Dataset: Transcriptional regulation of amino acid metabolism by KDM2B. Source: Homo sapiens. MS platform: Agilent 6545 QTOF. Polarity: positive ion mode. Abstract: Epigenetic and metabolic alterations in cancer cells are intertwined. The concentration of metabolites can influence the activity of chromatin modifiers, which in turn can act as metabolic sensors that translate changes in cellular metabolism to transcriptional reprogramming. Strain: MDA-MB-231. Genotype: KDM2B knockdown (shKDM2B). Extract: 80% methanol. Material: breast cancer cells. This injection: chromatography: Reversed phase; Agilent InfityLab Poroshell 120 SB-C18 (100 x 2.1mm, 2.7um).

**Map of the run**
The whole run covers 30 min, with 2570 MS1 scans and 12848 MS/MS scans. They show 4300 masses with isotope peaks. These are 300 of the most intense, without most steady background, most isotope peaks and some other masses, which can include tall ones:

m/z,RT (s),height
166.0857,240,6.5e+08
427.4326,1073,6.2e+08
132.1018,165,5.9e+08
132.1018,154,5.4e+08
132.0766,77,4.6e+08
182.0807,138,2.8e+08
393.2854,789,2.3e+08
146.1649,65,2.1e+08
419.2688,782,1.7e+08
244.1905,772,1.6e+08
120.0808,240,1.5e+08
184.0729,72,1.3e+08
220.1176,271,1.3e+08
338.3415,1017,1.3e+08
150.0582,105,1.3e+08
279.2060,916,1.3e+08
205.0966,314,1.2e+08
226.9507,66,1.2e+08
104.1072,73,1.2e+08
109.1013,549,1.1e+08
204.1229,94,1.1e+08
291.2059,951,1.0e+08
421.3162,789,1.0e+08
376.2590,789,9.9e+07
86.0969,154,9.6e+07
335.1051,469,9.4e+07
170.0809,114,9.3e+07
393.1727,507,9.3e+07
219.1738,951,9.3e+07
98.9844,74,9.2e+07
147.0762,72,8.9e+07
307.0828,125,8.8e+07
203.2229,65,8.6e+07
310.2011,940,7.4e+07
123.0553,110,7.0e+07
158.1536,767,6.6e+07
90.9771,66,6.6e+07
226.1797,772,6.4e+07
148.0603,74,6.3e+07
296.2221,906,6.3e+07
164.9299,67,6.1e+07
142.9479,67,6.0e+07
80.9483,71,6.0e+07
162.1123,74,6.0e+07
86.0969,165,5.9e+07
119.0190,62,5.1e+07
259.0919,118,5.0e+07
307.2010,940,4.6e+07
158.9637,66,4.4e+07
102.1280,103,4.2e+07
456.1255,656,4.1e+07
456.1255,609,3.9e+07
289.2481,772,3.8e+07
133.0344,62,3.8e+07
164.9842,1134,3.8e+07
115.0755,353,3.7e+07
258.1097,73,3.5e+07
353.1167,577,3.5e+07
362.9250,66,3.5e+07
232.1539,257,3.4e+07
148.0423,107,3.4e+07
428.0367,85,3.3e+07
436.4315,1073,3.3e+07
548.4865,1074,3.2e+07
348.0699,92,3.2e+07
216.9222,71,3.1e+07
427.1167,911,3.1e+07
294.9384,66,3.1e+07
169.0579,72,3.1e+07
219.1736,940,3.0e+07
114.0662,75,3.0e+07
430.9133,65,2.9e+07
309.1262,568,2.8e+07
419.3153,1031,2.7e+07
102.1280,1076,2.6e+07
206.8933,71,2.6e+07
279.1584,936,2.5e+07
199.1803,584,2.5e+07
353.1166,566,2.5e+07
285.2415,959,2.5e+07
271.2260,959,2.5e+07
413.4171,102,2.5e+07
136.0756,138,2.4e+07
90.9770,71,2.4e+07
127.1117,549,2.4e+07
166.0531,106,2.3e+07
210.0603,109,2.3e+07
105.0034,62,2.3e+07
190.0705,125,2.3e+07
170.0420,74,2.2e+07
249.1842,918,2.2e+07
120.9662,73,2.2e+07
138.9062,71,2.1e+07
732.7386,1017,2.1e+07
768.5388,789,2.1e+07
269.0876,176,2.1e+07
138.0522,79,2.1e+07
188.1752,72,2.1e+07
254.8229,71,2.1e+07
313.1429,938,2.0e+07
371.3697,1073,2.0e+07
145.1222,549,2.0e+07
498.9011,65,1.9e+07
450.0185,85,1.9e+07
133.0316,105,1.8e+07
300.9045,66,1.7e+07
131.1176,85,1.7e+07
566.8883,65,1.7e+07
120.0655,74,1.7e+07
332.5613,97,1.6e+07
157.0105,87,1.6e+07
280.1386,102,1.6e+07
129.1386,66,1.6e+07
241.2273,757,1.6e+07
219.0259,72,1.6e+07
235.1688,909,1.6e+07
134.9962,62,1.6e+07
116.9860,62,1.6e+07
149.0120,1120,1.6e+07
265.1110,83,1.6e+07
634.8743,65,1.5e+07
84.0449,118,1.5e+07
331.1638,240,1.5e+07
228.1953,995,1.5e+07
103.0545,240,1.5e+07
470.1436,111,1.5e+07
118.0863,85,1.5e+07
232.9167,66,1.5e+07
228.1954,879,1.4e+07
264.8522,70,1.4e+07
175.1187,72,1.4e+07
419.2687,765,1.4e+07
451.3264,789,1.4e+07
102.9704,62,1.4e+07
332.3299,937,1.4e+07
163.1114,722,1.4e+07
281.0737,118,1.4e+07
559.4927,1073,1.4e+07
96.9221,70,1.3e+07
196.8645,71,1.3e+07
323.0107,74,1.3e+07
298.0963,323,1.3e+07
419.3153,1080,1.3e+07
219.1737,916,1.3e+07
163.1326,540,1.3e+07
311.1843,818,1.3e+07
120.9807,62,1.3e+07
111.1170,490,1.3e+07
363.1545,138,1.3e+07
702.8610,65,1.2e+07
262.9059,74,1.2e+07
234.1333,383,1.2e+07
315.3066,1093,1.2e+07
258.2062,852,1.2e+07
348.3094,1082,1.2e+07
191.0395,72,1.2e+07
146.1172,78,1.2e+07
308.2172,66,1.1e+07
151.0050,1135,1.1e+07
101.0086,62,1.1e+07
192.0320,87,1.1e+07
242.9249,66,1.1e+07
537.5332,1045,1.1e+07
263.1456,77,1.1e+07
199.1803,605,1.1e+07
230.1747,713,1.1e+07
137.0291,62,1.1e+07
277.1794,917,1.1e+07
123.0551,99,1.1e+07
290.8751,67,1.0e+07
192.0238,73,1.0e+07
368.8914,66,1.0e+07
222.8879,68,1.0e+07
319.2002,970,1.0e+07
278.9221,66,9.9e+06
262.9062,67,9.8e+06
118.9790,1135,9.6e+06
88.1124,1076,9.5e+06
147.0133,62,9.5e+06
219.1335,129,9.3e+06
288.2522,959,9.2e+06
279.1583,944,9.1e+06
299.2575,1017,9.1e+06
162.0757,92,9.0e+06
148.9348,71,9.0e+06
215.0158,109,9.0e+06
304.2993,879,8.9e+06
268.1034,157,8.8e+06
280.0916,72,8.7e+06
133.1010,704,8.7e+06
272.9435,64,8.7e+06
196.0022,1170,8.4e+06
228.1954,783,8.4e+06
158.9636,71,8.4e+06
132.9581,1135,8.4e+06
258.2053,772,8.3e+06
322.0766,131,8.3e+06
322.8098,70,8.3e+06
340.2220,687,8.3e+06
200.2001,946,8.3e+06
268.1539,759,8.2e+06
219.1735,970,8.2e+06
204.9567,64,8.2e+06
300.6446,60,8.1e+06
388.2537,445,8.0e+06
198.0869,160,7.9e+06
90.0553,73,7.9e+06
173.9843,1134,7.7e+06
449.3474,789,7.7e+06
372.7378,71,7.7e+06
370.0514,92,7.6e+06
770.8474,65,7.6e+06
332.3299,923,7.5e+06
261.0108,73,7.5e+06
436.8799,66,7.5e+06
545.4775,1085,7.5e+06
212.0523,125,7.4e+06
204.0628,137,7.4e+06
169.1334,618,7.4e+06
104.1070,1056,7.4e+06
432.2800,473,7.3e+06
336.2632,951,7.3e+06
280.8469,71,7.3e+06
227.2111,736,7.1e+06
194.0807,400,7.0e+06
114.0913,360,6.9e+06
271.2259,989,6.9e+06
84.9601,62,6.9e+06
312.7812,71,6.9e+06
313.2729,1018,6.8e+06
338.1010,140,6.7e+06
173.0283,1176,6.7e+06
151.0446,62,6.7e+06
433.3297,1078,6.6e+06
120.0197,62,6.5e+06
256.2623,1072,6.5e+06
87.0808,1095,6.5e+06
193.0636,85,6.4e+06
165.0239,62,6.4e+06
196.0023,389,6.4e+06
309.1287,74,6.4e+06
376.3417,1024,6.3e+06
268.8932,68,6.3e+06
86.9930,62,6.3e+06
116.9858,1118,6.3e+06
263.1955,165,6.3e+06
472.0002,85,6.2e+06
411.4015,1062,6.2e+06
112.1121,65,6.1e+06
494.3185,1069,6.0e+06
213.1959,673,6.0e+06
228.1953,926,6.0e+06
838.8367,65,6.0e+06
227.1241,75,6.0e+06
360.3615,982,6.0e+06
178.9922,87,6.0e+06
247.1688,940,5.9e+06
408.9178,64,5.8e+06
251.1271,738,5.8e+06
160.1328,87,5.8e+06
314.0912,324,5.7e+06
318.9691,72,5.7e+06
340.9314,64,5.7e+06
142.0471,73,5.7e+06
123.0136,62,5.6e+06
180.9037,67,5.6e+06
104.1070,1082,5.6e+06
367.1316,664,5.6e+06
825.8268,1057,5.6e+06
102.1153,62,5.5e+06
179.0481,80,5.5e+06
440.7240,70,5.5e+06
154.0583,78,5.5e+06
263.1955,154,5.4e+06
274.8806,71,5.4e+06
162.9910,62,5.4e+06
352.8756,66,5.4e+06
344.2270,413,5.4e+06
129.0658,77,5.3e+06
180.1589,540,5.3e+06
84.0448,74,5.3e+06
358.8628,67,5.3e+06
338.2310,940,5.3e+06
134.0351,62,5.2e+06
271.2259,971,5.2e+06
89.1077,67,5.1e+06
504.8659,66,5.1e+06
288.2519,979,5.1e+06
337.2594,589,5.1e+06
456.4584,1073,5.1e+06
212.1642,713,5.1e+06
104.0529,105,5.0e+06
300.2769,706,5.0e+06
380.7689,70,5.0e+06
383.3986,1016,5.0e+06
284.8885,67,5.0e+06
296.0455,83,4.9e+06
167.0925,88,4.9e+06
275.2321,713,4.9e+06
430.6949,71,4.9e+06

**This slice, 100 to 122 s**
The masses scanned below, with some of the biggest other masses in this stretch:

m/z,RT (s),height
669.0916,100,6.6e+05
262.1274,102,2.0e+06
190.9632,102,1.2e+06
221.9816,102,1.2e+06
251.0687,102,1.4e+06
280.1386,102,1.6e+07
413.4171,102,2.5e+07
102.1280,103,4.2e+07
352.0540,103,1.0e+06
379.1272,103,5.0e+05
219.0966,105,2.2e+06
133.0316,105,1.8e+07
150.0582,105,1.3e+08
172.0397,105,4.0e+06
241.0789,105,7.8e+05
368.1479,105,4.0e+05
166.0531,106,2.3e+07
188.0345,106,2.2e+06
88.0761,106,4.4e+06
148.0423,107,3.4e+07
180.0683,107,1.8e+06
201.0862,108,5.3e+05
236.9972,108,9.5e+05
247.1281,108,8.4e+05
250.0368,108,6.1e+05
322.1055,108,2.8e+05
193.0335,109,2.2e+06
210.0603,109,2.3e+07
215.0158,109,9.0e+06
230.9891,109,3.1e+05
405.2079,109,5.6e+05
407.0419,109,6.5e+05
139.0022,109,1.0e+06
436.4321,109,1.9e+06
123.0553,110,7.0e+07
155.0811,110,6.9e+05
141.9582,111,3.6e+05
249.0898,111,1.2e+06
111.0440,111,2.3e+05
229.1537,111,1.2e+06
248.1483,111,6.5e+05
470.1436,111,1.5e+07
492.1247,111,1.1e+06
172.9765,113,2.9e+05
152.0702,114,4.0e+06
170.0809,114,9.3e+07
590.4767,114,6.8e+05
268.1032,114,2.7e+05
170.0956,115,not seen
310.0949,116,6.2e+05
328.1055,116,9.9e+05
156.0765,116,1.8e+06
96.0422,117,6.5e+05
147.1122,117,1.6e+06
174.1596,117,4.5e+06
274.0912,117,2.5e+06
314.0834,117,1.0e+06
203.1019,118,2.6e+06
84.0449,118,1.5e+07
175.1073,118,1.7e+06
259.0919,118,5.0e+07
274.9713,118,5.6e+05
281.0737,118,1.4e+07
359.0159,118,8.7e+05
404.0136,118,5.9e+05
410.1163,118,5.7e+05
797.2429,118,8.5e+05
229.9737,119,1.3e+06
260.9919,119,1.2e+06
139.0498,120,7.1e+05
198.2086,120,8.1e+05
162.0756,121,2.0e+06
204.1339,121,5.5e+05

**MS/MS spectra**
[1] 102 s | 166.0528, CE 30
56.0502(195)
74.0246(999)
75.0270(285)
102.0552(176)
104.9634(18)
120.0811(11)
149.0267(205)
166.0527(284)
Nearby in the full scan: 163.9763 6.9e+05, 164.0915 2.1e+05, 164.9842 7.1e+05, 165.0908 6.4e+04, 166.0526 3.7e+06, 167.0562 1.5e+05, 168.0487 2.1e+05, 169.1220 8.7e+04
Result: [M+H]+ of Methionine sulfoxide (C5H11NO3S); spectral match. CS(=O)CCC(N)C(=O)O. Compound class: Organic acids and derivatives > Carboxylic acids and derivatives.
Assigned peaks:
- 56.0502 C3H6N+
- 74.0246 C2H4NO2+ loss of C3H8OS
- 102.0552 C4H8NO2+ (piece *CCC(N)C(=O)O)
- 149.0267 C5H9O3S+ loss of NH3
- 166.0527 C5H12NO3S+ (precursor)

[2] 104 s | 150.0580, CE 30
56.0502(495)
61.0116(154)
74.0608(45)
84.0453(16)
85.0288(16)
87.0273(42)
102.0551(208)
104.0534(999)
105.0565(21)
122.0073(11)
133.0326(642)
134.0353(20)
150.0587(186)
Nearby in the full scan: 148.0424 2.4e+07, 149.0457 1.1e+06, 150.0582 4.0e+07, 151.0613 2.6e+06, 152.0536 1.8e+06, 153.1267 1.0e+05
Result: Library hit: Methionine; C5H11NO2S; [M+H]+; CSCCC(N)C(=O)O. Belongs to Organic acids and derivatives / Carboxylic acids and derivatives.
Assigned peaks:
- 56.0502 C3H6N+ loss of C2H6O2S
- 61.0116 C2H5S+ loss of C3H7NO2
- 74.0608 C3H8NO+ loss of C2H4OS
- 84.0453 C4H6NO+
- 85.0288 C4H5O2+
- 87.0273 C4H7S+ loss of CH5NO2
- 102.0551 C4H8NO2+ loss of CH4S
- 104.0534 C4H10NS+ loss of CH2O2
- 133.0326 C5H9O2S+ loss of NH3
- 150.0587 C5H12NO2S+ (precursor)

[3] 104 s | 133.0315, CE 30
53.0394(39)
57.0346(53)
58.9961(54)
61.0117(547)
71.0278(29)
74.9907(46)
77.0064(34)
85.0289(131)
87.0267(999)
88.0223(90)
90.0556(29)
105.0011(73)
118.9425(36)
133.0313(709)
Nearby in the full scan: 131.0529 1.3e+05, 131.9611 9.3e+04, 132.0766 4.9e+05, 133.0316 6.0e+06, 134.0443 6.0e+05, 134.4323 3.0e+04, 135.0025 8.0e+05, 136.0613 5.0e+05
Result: Elutes with scan 2, and together they fit one molecule, C5H11NO2S, as [M+H]+ there and [M+H-NH3]+ here. The ion is then C5H9O2S+.
Structure candidates for C5H8O2S [M+H]+, most likely first:
- 3-methylsulfanyloxolan-2-one, CSC1CCOC1=O, p=42%
- something else, p=58%
Assigned peaks:
- 57.0346 C3H5O+ loss of C2H4OS
- 58.9961 C2H3S+ loss of C3H6O2
- 61.0117 C2H5S+ loss of C3H4O2
- 74.9907 C2H3OS+ loss of C3H6O
- 85.0289 C4H5O2+ loss of CH4S
- 87.0267 C4H7S+ loss of CH2O2
- 105.0011 C3H5O2S+ loss of C2H4
- 133.0313 C5H9O2S+ (precursor)

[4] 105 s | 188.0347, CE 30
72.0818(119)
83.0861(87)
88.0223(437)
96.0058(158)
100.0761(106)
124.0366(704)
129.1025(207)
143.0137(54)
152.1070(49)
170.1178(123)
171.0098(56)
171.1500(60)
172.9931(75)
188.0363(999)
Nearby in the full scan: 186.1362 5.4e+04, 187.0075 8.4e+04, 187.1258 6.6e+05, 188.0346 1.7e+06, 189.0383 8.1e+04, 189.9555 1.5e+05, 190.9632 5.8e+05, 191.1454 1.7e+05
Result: Appears at about the same time as scan 1, and together they fit one molecule, C5H11NO3S, as [M+H]+ there and [M+Na]+ here. Tentatively Methionine sulfoxide, C[S+]([O-])CCC(N)C(=O)O (C5H11NO3S, [M+Na]+). (p = 0.64).
Structure candidates for C5H11NO3S [M+Na]+, most likely first:
- Methionine sulfoxide, C[S+]([O-])CCC(N)C(=O)O, p=64%
- something else, p=36%
Assigned peaks:
- 72.0818 C4H10N+
- 88.0223 C3H6NS+
- 96.0058 C2H3NNaO2+ loss of C3H8OS
- 100.0761 C5H10NO+ loss of HNaO2S
- 124.0366 C4H7NNaO2+ loss of CH4OS
- 143.0137 C4H8NaO2S+ loss of CH3NO
- 171.0098 C5H8NaO3S+ loss of NH3
- 188.0363 C5H11NNaO3S+ (precursor)

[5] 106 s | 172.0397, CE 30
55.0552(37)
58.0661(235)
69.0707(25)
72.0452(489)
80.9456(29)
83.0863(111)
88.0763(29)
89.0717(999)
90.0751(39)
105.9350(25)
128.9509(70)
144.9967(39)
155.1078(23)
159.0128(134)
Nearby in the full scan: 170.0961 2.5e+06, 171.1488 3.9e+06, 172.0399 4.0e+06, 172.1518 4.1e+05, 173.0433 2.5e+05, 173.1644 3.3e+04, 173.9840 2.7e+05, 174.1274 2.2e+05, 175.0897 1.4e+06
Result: Elutes with scan 2, and the two masses fit one molecule, C5H11NO2S, as [M+H]+ there and [M+Na]+ here. The ion is then C5H11NNaO2S+.

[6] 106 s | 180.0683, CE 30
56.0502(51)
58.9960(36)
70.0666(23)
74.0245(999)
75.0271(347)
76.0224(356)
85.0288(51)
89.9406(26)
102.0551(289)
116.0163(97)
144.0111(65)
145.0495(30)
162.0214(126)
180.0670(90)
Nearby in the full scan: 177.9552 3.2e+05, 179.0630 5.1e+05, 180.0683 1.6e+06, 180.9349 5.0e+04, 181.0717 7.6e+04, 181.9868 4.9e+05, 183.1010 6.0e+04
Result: Likely formula C6H13NO3S ([M+H]+, ion C6H14NO3S+). (p = 0.85). Likely class: Carboxylic acids and derivatives.
Assigned peaks:
- 56.0502 C3H6N+
- 74.0245 C2H4NO2+
- 76.0224 C2H6NS+
- 85.0288 C4H5O2+
- 102.0551 C4H8NO2+ loss of C2H6OS
- 116.0163 C4H6NOS+

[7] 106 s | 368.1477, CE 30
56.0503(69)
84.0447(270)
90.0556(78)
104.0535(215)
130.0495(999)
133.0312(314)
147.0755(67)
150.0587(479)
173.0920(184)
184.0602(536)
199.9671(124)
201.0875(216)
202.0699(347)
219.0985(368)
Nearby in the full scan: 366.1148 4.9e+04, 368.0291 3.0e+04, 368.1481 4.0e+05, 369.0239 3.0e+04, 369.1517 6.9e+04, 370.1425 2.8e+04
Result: By mass alone: 173.0920 C7H13N2O3+, 90.0556 C3H8NO2+, 84.0447 C4H6NO+, 56.0503 C3H6N+. Formula: undetermined. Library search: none.

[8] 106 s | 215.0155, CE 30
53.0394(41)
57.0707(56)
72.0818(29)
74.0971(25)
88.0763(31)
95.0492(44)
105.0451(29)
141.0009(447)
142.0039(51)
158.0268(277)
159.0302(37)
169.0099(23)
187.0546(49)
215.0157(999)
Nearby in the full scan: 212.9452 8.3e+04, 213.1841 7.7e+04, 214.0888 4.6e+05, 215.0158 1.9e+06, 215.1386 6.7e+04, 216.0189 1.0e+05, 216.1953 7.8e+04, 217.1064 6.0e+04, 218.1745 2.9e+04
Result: Best ion formula, uncertain: C6H8NaO7+.

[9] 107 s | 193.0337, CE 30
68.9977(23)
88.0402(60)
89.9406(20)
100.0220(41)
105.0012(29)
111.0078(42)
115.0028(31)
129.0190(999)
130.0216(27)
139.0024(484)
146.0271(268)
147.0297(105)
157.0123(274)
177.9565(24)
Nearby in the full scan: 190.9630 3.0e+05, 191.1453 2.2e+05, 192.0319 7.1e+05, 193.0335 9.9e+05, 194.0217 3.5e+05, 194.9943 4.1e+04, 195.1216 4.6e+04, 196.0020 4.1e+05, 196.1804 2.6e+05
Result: Elutes with scan 8, and the two masses fit one molecule, C6H8O7, as [M+Na]+ there and [M+H]+ here. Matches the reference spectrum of Citric acid. Formula C6H8O7, ion [M+H]+, structure O=C(O)CC(O)(CC(=O)O)C(=O)O. Compound class: Organic acids and derivatives / Carboxylic acids and derivatives.
Assigned peaks:
- 68.9977 C3HO2+
- 111.0078 C5H3O3+
- 115.0028 C4H3O4+ loss of C2H6O3
- 129.0190 C5H5O4+ loss of CH2O2 + H2O

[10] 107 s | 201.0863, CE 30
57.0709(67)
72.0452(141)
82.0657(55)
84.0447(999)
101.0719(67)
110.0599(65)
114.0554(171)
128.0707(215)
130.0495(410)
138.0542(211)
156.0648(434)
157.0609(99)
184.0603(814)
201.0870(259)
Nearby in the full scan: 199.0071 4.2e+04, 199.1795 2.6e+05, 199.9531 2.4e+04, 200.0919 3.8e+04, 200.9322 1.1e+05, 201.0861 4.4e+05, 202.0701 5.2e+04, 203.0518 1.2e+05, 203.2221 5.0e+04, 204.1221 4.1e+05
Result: Ion formula C8H13N2O4+; adduct and structure open. (p = 0.99). Likely class: Carboxylic acids and derivatives.
Assigned peaks:
- 57.0709 C4H9+
- 72.0452 C3H6NO+
- 82.0657 C5H8N+
- 84.0447 C4H6NO+
- 101.0719 C4H9N2O+
- 110.0599 C6H8NO+ loss of C2H5NO3
- 114.0554 C5H8NO2+ loss of C3H5NO2
- 128.0707 C6H10NO2+ loss of C2H3NO2
- 130.0495 C5H8NO3+ loss of C3H5NO
- 157.0609 C6H9N2O3+ loss of C2H4O
- 184.0603 C8H10NO4+ loss of NH3
- 201.0870 C8H13N2O4+ (precursor)

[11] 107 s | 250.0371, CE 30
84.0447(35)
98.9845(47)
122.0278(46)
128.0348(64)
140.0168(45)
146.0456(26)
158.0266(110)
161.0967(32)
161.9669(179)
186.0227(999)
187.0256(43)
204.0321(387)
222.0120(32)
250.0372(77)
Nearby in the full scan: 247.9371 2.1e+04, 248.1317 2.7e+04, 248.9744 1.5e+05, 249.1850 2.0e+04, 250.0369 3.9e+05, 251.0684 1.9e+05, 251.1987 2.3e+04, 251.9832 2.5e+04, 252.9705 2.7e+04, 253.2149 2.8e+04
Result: Likely formula C8H11NO6S ([M+H]+, ion C8H12NO6S+). (p = 0.83). Likely class: Carboxylic acids and derivatives.
Structure candidates for C8H11NO6S [M+H]+, most likely first:
- 2-(2-carboxyethyl)-1,3-thiazolidine-2,4-dicarboxylic acid, O=C(O)CCC1(C(=O)O)NC(C(=O)O)CS1, p=37%
- something else, p=63%
Assigned peaks:
- 122.0278 C3H8NO2S+
- 128.0348 C5H6NO3+
- 140.0168 C6H6NOS+
- 158.0266 C6H8NO2S+ loss of C2H4O4
- 186.0227 C7H8NO3S+ loss of CH2O2 + H2O
- 250.0372 C8H12NO6S+ (precursor)

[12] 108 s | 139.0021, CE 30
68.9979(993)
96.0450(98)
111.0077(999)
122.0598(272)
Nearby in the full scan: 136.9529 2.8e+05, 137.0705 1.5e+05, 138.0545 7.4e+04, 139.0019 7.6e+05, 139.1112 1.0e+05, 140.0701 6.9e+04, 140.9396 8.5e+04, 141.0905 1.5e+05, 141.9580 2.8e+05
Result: Comes out with scan 9, which has this ion among its fragments, so it may be a piece broken off in the ion source. Without that clue: Ion formula C6H3O4+; adduct and structure open. Possibly formed in the source. (p = 0.99).
Assigned peaks:
- 68.9979 C3HO2+ loss of C3H2O2
- 111.0077 C5H3O3+ loss of CO

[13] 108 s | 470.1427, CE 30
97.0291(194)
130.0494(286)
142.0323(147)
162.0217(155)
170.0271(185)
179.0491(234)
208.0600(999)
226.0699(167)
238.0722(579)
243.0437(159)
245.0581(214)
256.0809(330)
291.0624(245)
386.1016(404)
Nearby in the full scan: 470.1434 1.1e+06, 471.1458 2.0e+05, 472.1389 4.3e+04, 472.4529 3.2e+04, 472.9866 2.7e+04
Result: Likely formula C16H27N3O11S ([M+H]+, ion C16H28N3O11S+). (p = 0.92). Likely class: Carboxylic acids and derivatives.
Structure candidates for C16H27N3O11S [M+H]+, most likely first:
- O=C(O)CNC(=O)C(CS)NC(=O)CCC(NCC(=O)C(O)C(O)C(O)CO)C(=O)O (in silico), p=7%
- O=CC(NC(CCC(=O)NC(CS)C(=O)NCC(=O)O)C(=O)O)C(O)C(O)C(O)CO (in silico), p=6%
- something else, p=87%
Assigned peaks:
- 97.0291 C5H5O2+
- 130.0494 C5H8NO3+
- 142.0323 C6H8NOS+
- 170.0271 C7H8NO2S+
- 226.0699 C14H12NS+
- 238.0722 C11H12NO5+
- 243.0437 C9H11N2O4S+
- 256.0809 C15H14NOS+
- 291.0624 C13H11N2O6+
- 386.1016 C15H20N3O7S+

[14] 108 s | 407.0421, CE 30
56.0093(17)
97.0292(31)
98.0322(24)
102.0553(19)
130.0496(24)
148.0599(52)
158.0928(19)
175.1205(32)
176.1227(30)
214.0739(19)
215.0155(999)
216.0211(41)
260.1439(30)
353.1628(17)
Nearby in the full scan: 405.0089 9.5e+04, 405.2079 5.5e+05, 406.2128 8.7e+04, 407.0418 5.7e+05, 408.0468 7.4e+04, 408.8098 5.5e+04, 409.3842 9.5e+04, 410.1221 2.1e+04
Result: Elutes with scan 9, and together they fit one molecule, C6H8O7, as [M+H]+ there and [2M+Na]+ here. So this ion is probably C12H16NaO14+.

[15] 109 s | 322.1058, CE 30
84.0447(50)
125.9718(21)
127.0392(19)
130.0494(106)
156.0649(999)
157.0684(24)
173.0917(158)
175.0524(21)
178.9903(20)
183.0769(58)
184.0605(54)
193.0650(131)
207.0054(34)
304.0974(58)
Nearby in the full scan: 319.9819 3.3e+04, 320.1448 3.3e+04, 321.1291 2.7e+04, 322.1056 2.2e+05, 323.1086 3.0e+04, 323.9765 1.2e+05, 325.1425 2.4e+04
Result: Neutral losses: C5H7NO3 to 193.0650. By mass alone: 84.0447 C4H6NO+. Formula: undetermined. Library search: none.

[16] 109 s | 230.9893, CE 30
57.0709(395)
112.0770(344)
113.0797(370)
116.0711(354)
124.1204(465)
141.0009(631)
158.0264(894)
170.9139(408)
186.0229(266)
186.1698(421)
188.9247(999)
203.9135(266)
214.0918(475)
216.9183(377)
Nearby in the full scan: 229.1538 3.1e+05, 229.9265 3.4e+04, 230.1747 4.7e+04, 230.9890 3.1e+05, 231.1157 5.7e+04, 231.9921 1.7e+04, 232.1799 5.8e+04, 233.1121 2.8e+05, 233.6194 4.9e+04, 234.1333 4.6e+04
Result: Appears at about the same time as scan 9, and the two masses fit one molecule, C6H8O7, as [M+H]+ there and [M+K]+ here. So this ion is probably C6H8KO7+.

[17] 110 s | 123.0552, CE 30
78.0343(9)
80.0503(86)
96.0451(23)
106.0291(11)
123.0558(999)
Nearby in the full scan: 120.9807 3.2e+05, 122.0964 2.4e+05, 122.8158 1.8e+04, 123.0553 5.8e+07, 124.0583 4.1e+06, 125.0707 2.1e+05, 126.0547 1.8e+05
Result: [M+H]+ of C6H6N2O, probably Nicotinamide, NC(=O)c1cccnc1. (p = 0.90). Likely class: Pyridines and derivatives.
Structure candidates for C6H6N2O [M+H]+, most likely first:
- Nicotinamide, NC(=O)c1cccnc1, p=90%
- something else, p=10%
Assigned peaks:
- 78.0343 C5H4N+ loss of CH3NO
- 80.0503 C5H6N+ loss of HNCO
- 96.0451 C5H6NO+ loss of HCN
- 106.0291 C6H4NO+ loss of NH3
- 123.0558 C6H7N2O+ (precursor)

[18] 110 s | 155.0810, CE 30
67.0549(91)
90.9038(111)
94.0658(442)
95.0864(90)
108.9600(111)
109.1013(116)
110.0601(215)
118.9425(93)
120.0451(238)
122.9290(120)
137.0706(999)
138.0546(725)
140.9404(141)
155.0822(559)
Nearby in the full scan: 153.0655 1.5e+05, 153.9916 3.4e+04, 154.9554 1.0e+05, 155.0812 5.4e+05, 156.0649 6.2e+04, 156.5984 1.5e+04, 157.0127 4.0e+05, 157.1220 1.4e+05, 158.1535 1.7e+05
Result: Likely formula C7H10N2O2 ([M+H]+, ion C7H11N2O2+). (p = 0.75).
Assigned peaks:
- 67.0549 C5H7+ loss of C2H4N2O2
- 94.0658 C6H8N+ loss of CH3NO2
- 110.0601 C6H8NO+ loss of CH3NO
- 120.0451 C7H6NO+ loss of H2O + NH3
- 137.0706 C7H9N2O+ loss of H2O
- 138.0546 C7H8NO2+ loss of NH3
- 155.0822 C7H11N2O2+ (precursor)

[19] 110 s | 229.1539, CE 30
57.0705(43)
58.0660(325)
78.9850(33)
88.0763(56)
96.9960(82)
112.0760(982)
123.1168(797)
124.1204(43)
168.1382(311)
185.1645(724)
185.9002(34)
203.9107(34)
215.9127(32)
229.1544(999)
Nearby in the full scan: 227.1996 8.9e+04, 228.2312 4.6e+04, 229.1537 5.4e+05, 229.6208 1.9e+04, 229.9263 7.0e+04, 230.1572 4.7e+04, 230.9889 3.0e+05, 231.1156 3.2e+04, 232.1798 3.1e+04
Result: Tentatively CC1(C)CC(NC(=O)C(=O)O)CC(C)(C)N1 (C11H20N2O3, [M+H]+). (p = 0.55).
Structure candidates for C11H20N2O3 [M+H]+, most likely first:
- CC1(C)CC(NC(=O)C(=O)O)CC(C)(C)N1, p=55%
- something else, p=45%
Assigned peaks:
- 57.0705 C4H9+
- 58.0660 C3H8N+
- 88.0763 C4H10NO+
- 112.0760 C6H10NO+
- 123.1168 C9H15+
- 168.1382 C10H18NO+ loss of CH3NO2
- 185.1645 C10H21N2O+ loss of CO2
- 229.1544 C11H21N2O3+ (precursor)

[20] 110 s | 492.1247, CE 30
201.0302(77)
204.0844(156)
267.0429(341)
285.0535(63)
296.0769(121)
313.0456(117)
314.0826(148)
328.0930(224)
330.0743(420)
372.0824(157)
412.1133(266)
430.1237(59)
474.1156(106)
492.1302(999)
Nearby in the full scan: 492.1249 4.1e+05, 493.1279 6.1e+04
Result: Comes out with scan 13, and the two masses fit one molecule, C16H27N3O11S, as [M+H]+ there and [M+Na]+ here. So this ion is probably C16H27N3NaO11S+.
Structure candidates for C16H27N3O11S [M+Na]+, most likely first:
- O=C(O)CNC(=O)C(CS)NC(=O)CCC(NC1OC(CO)C(O)C(O)C1O)C(=O)O, p=15%
- O=C(O)CNC(=O)C(CS)NC(=O)CCC(NCC1(O)OCC(O)C(O)C1O)C(=O)O, p=3%
- something else, p=82%
Assigned peaks:
- 267.0429 C9H12N2NaO4S+
- 285.0535 C9H14N2NaO5S+
- 296.0769 C13H14NO7+
- 330.0743 C10H17N3NaO6S+
- 474.1156 C16H25N3NaO10S+ loss of H2O
- 492.1302 C16H27N3NaO11S+ (precursor)

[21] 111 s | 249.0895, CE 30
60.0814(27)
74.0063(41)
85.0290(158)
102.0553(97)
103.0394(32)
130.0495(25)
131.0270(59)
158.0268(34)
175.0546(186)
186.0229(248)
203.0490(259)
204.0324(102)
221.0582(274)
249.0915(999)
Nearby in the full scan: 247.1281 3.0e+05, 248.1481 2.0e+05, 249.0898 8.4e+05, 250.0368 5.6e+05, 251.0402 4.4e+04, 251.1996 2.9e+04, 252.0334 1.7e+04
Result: Best ion formula, uncertain: C9H17N2O4S+. This ion alone may not settle the call. (p = 0.69).
Assigned peaks:
- 60.0814 C3H10N+
- 74.0063 C2H4NS+
- 85.0290 C4H5O2+
- 102.0553 C4H8NO2+
- 103.0394 C4H7O3+
- 130.0495 C5H8NO3+
- 131.0270 C4H7N2OS+
- 158.0268 C6H8NO2S+ loss of C3H9NO2
- 175.0546 C6H11N2O2S+ loss of C3H6O2
- 186.0229 C7H8NO3S+
- 203.0490 C7H11N2O3S+ loss of C2H6O
- 204.0324 C7H10NO4S+ loss of C2H7N
- 249.0915 C9H17N2O4S+ (precursor)

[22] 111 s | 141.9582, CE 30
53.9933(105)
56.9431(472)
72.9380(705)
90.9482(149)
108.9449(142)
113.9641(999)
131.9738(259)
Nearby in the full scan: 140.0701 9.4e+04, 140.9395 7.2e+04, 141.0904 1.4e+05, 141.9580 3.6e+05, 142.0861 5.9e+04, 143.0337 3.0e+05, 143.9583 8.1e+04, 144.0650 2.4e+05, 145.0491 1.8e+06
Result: Likely inorganic or metal-containing ion. (p = 0.80)

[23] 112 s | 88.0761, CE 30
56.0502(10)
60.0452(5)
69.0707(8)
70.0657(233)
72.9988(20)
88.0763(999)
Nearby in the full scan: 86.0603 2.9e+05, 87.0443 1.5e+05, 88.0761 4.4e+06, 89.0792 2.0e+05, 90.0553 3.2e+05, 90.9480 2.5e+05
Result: Ion formula C4H10NO+; adduct and structure open. (p = 0.92).
Structure candidates, most likely first:
- Diethanolamine, OCCNCCO as [M+H-H2O]+, p=28%
- 1,2-dimethylaziridin-2-ol, CN1CC1(C)O as [M+H]+, p=5%
- 2-(1-Aziridinyl)ethanol, OCCN1CC1 as [M+H]+, p=4%
- something else, p=63%
Assigned peaks:
- 56.0502 C3H6N+ loss of CH4O
- 70.0657 C4H8N+ loss of H2O
- 88.0763 C4H10NO+ (precursor)

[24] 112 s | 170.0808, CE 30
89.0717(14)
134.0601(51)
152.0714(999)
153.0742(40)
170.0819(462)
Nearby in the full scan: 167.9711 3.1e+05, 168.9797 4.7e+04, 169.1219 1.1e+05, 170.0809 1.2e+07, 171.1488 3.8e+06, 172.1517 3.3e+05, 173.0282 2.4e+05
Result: [M+H]+ of C8H11NO3, probably pyridoxine, Cc1ncc(CO)c(CO)c1O. (p = 0.79). Likely class: Pyridines and derivatives.
Structure candidates for C8H11NO3 [M+H]+, most likely first:
- pyridoxine, Cc1ncc(CO)c(CO)c1O, p=79%
- something else, p=21%
Assigned peaks:
- 134.0601 C8H8NO+ loss of 2 H2O
- 152.0714 C8H10NO2+ loss of H2O
- 170.0819 C8H12NO3+ (precursor)

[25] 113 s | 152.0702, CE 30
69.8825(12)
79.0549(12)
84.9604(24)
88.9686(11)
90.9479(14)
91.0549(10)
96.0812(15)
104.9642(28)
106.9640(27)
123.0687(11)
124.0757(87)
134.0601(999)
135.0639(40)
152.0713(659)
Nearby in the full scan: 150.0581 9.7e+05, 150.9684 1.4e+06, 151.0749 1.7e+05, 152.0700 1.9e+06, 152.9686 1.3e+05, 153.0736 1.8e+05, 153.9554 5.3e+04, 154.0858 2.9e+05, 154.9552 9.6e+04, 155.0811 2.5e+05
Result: Appears at about the same time as scan 24, and the two masses fit one molecule, C8H11NO3, as [M+H]+ there and [M+H-H2O]+ here. The ion is then C8H10NO2+.
Assigned peaks:
- 124.0757 C7H10NO+ loss of CO
- 134.0601 C8H8NO+ loss of H2O
- 152.0713 C8H10NO2+ (precursor)

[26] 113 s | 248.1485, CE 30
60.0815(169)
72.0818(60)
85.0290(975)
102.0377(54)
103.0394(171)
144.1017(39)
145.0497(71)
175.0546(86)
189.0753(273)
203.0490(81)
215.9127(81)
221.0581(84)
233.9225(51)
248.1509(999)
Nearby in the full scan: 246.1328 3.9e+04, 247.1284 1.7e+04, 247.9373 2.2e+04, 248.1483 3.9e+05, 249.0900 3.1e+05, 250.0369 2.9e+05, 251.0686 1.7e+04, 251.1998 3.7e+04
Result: acylcarnitine; CAR 4:0;O; C11H21NO5; [M+H]+.
Assigned peaks:
- 60.0815 C3H10N+
- 72.0818 C4H10N+
- 85.0290 C4H5O2+
- 103.0394 C4H7O3+
- 145.0497 C6H9O4+
- 248.1509 C11H22NO5+ (precursor)

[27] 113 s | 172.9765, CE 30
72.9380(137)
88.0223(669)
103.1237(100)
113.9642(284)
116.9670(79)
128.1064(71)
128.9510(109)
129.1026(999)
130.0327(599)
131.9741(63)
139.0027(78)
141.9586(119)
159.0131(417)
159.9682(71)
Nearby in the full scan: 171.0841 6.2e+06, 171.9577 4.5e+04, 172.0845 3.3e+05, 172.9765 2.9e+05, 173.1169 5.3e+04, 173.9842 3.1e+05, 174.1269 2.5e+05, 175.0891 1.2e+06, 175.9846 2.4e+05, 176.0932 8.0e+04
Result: Formula: undetermined. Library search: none.

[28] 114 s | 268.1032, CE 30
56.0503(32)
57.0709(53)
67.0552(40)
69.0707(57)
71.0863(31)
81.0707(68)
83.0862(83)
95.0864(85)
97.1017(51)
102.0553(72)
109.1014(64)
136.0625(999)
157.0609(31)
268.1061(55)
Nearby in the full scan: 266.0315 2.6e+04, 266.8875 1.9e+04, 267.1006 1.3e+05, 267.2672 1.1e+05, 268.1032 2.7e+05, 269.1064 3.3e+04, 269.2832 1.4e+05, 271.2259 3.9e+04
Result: [M+H]+ of C10H13N5O4; probably Adenosine, Nc1ncnc2c1ncn2C1OC(CO)C(O)C1O or a near isomer. (p = 0.78). Likely class: Purine nucleosides.
Structure candidates for C10H13N5O4 [M+H]+, most likely first:
- Adenosine, Nc1ncnc2c1ncn2C1OC(CO)C(O)C1O, p=39%
- something else, p=61%
Assigned peaks:
- 57.0709 C4H9+
- 67.0552 C5H7+
- 69.0707 C5H9+
- 81.0707 C6H9+
- 83.0862 C6H11+
- 95.0864 C7H11+
- 97.1017 C7H13+
- 102.0553 C4H8NO2+
- 136.0625 C5H6N5+
- 268.1061 C10H14N5O4+ (precursor)

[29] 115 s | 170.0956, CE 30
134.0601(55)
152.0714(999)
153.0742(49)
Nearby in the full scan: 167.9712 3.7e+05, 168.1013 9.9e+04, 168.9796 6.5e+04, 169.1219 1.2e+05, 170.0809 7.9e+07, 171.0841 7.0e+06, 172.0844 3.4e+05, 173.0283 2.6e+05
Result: Ion formula C12H12N+; adduct and structure open. Much of the strong signal is not assigned to this ion.

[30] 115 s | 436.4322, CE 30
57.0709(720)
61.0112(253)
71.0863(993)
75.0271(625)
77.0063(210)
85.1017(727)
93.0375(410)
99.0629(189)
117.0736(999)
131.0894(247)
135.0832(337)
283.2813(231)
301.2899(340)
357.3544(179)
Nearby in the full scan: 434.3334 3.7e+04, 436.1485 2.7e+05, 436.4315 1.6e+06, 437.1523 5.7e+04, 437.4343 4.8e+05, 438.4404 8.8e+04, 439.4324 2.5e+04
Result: By mass alone: 85.1017 C6H13+, 71.0863 C5H11+. Formula: undetermined. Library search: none.

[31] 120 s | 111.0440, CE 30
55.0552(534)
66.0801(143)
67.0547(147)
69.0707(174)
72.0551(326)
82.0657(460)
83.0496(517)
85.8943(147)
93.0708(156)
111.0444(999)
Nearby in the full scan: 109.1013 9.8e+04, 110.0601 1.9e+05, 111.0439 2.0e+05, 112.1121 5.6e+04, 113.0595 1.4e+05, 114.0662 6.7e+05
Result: Likely formula C6H6O2 ([M+H]+, ion C6H7O2+).

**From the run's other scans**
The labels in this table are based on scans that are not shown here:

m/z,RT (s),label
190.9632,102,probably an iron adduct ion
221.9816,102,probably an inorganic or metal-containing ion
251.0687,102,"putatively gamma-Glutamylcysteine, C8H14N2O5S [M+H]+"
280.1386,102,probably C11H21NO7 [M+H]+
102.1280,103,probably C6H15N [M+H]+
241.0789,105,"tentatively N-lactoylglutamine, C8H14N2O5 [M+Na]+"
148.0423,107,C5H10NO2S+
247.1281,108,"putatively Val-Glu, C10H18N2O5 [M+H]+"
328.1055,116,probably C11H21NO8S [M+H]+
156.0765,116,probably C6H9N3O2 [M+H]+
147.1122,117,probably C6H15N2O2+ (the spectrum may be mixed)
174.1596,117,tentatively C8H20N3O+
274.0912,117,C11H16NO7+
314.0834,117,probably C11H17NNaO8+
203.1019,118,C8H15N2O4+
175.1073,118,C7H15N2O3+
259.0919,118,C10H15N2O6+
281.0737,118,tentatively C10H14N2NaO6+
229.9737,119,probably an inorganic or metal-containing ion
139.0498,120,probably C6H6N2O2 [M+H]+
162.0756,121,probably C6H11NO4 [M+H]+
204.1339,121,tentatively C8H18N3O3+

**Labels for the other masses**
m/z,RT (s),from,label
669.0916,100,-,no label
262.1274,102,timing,probably [M+H-H2O]+ of the molecule that gives 280.1386 (C11H21NO7)
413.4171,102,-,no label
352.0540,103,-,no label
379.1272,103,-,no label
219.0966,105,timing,probably [M+H]+ of the molecule that gives 241.0789 (tentatively N-lactoylglutamine)
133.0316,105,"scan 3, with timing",probably [M+H-NH3]+ of the molecule that gives 150.0582 (putatively Methionine)
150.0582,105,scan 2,"putatively Methionine, C5H11NO2S [M+H]+"
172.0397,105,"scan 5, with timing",probably [M+Na]+ of the molecule that gives 150.0582 (putatively Methionine)
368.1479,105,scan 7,no label
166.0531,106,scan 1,"putatively Methionine sulfoxide, C5H11NO3S [M+H]+"
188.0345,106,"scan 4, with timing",probably [M+Na]+ of the molecule that gives 166.0531 (putatively Methionine sulfoxide)
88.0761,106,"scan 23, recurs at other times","C4H10NO+ (perhaps background, or a peak's tail)"
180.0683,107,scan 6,probably C6H13NO3S [M+H]+
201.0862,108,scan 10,C8H13N2O4+
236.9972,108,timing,probably [M+2Na-H]+ of the molecule that gives 193.0335 (putatively Citric acid)
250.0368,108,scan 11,probably C8H11NO6S [M+H]+
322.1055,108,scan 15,no label
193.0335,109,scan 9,"putatively Citric acid, C6H8O7 [M+H]+"
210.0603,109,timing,probably [M+NH4]+ of the molecule that gives 193.0335 (putatively Citric acid)
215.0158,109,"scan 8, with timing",probably [M+Na]+ of the molecule that gives 193.0335 (putatively Citric acid)
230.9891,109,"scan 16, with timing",probably [M+K]+ of the molecule that gives 193.0335 (putatively Citric acid)
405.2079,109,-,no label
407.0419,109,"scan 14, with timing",probably [2M+Na]+ of the molecule that gives 193.0335 (putatively Citric acid)
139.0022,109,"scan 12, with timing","C6H3O4+, probably an in-source fragment of the molecule that gives 193.0335 (putatively Citric acid)"
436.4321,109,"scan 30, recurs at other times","no label (perhaps background, or a peak's tail)"
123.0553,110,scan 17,"likely Nicotinamide, C6H6N2O [M+H]+"
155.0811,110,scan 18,probably C7H10N2O2 [M+H]+
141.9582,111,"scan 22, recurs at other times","probably an inorganic or metal-containing ion (perhaps background, or a peak's tail)"
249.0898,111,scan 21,tentatively C9H17N2O4S+
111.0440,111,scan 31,probably C6H6O2 [M+H]+
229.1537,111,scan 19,"tentatively CC1(C)CC(NC(=O)C(=O)O)CC(C)(C)N1, C11H20N2O3 [M+H]+, usually a lab contaminant"
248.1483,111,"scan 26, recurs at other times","CAR 4:0;O, C11H21NO5 [M+H]+ (perhaps background, or a peak's tail)"
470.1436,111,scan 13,probably C16H27N3O11S [M+H]+
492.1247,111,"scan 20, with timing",probably [M+Na]+ of the molecule that gives 470.1436 (C16H27N3O11S)
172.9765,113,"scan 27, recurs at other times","no label (perhaps background, or a peak's tail)"
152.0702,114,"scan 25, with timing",probably [M+H-H2O]+ of the molecule that gives 170.0809 (likely pyridoxine)
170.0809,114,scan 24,"likely pyridoxine, C8H11NO3 [M+H]+"
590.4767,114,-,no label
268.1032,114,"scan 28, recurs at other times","likely Adenosine or an isomer, C10H13N5O4 [M+H]+ (perhaps background, or a peak's tail)"
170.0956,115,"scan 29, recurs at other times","probably C12H12N+ (the spectrum may be mixed) (not in the survey scan, so doubtful) (perhaps background, or a peak's tail)"
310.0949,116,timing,probably [M+H-H2O]+ of the molecule that gives 328.1055 (C11H21NO8S)
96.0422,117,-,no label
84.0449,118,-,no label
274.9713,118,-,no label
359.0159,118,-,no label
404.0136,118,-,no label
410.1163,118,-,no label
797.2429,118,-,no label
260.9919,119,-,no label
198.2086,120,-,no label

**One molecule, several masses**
- At 102 s, 2 masses probably come from one molecule, C11H21NO7: 280.1386 [M+H]+ and 262.1274 [M+H-H2O]+.
- At 105 s, 3 masses probably come from one molecule, putatively Methionine (C5H11NO2S): 150.0582 [M+H]+, 172.0397 [M+Na]+ and 133.0316 [M+H-NH3]+.
- At 105 s, 2 masses probably come from one molecule, tentatively N-lactoylglutamine (C8H14N2O5): 241.0789 [M+Na]+ and 219.0966 [M+H]+.
- At 106 s, 2 masses probably come from one molecule, putatively Methionine sulfoxide (C5H11NO3S): 166.0531 [M+H]+ and 188.0345 [M+Na]+.
- At 109 s, 7 masses probably come from one molecule, putatively Citric acid (C6H8O7): 193.0335 [M+H]+, 215.0158 [M+Na]+, 210.0603 [M+NH4]+, 230.9891 [M+K]+, 236.9972 [M+2Na-H]+, 407.0419 [2M+Na]+ and 139.0022 fragment.
- At 111 s, 2 masses probably come from one molecule, C16H27N3O11S: 470.1436 [M+H]+ and 492.1247 [M+Na]+.
- At 114 s, 2 masses probably come from one molecule, likely pyridoxine (C8H11NO3): 170.0809 [M+H]+ and 152.0702 [M+H-H2O]+.
- At 116 s, 2 masses probably come from one molecule, C11H21NO8S: 328.1055 [M+H]+ and 310.0949 [M+H-H2O]+.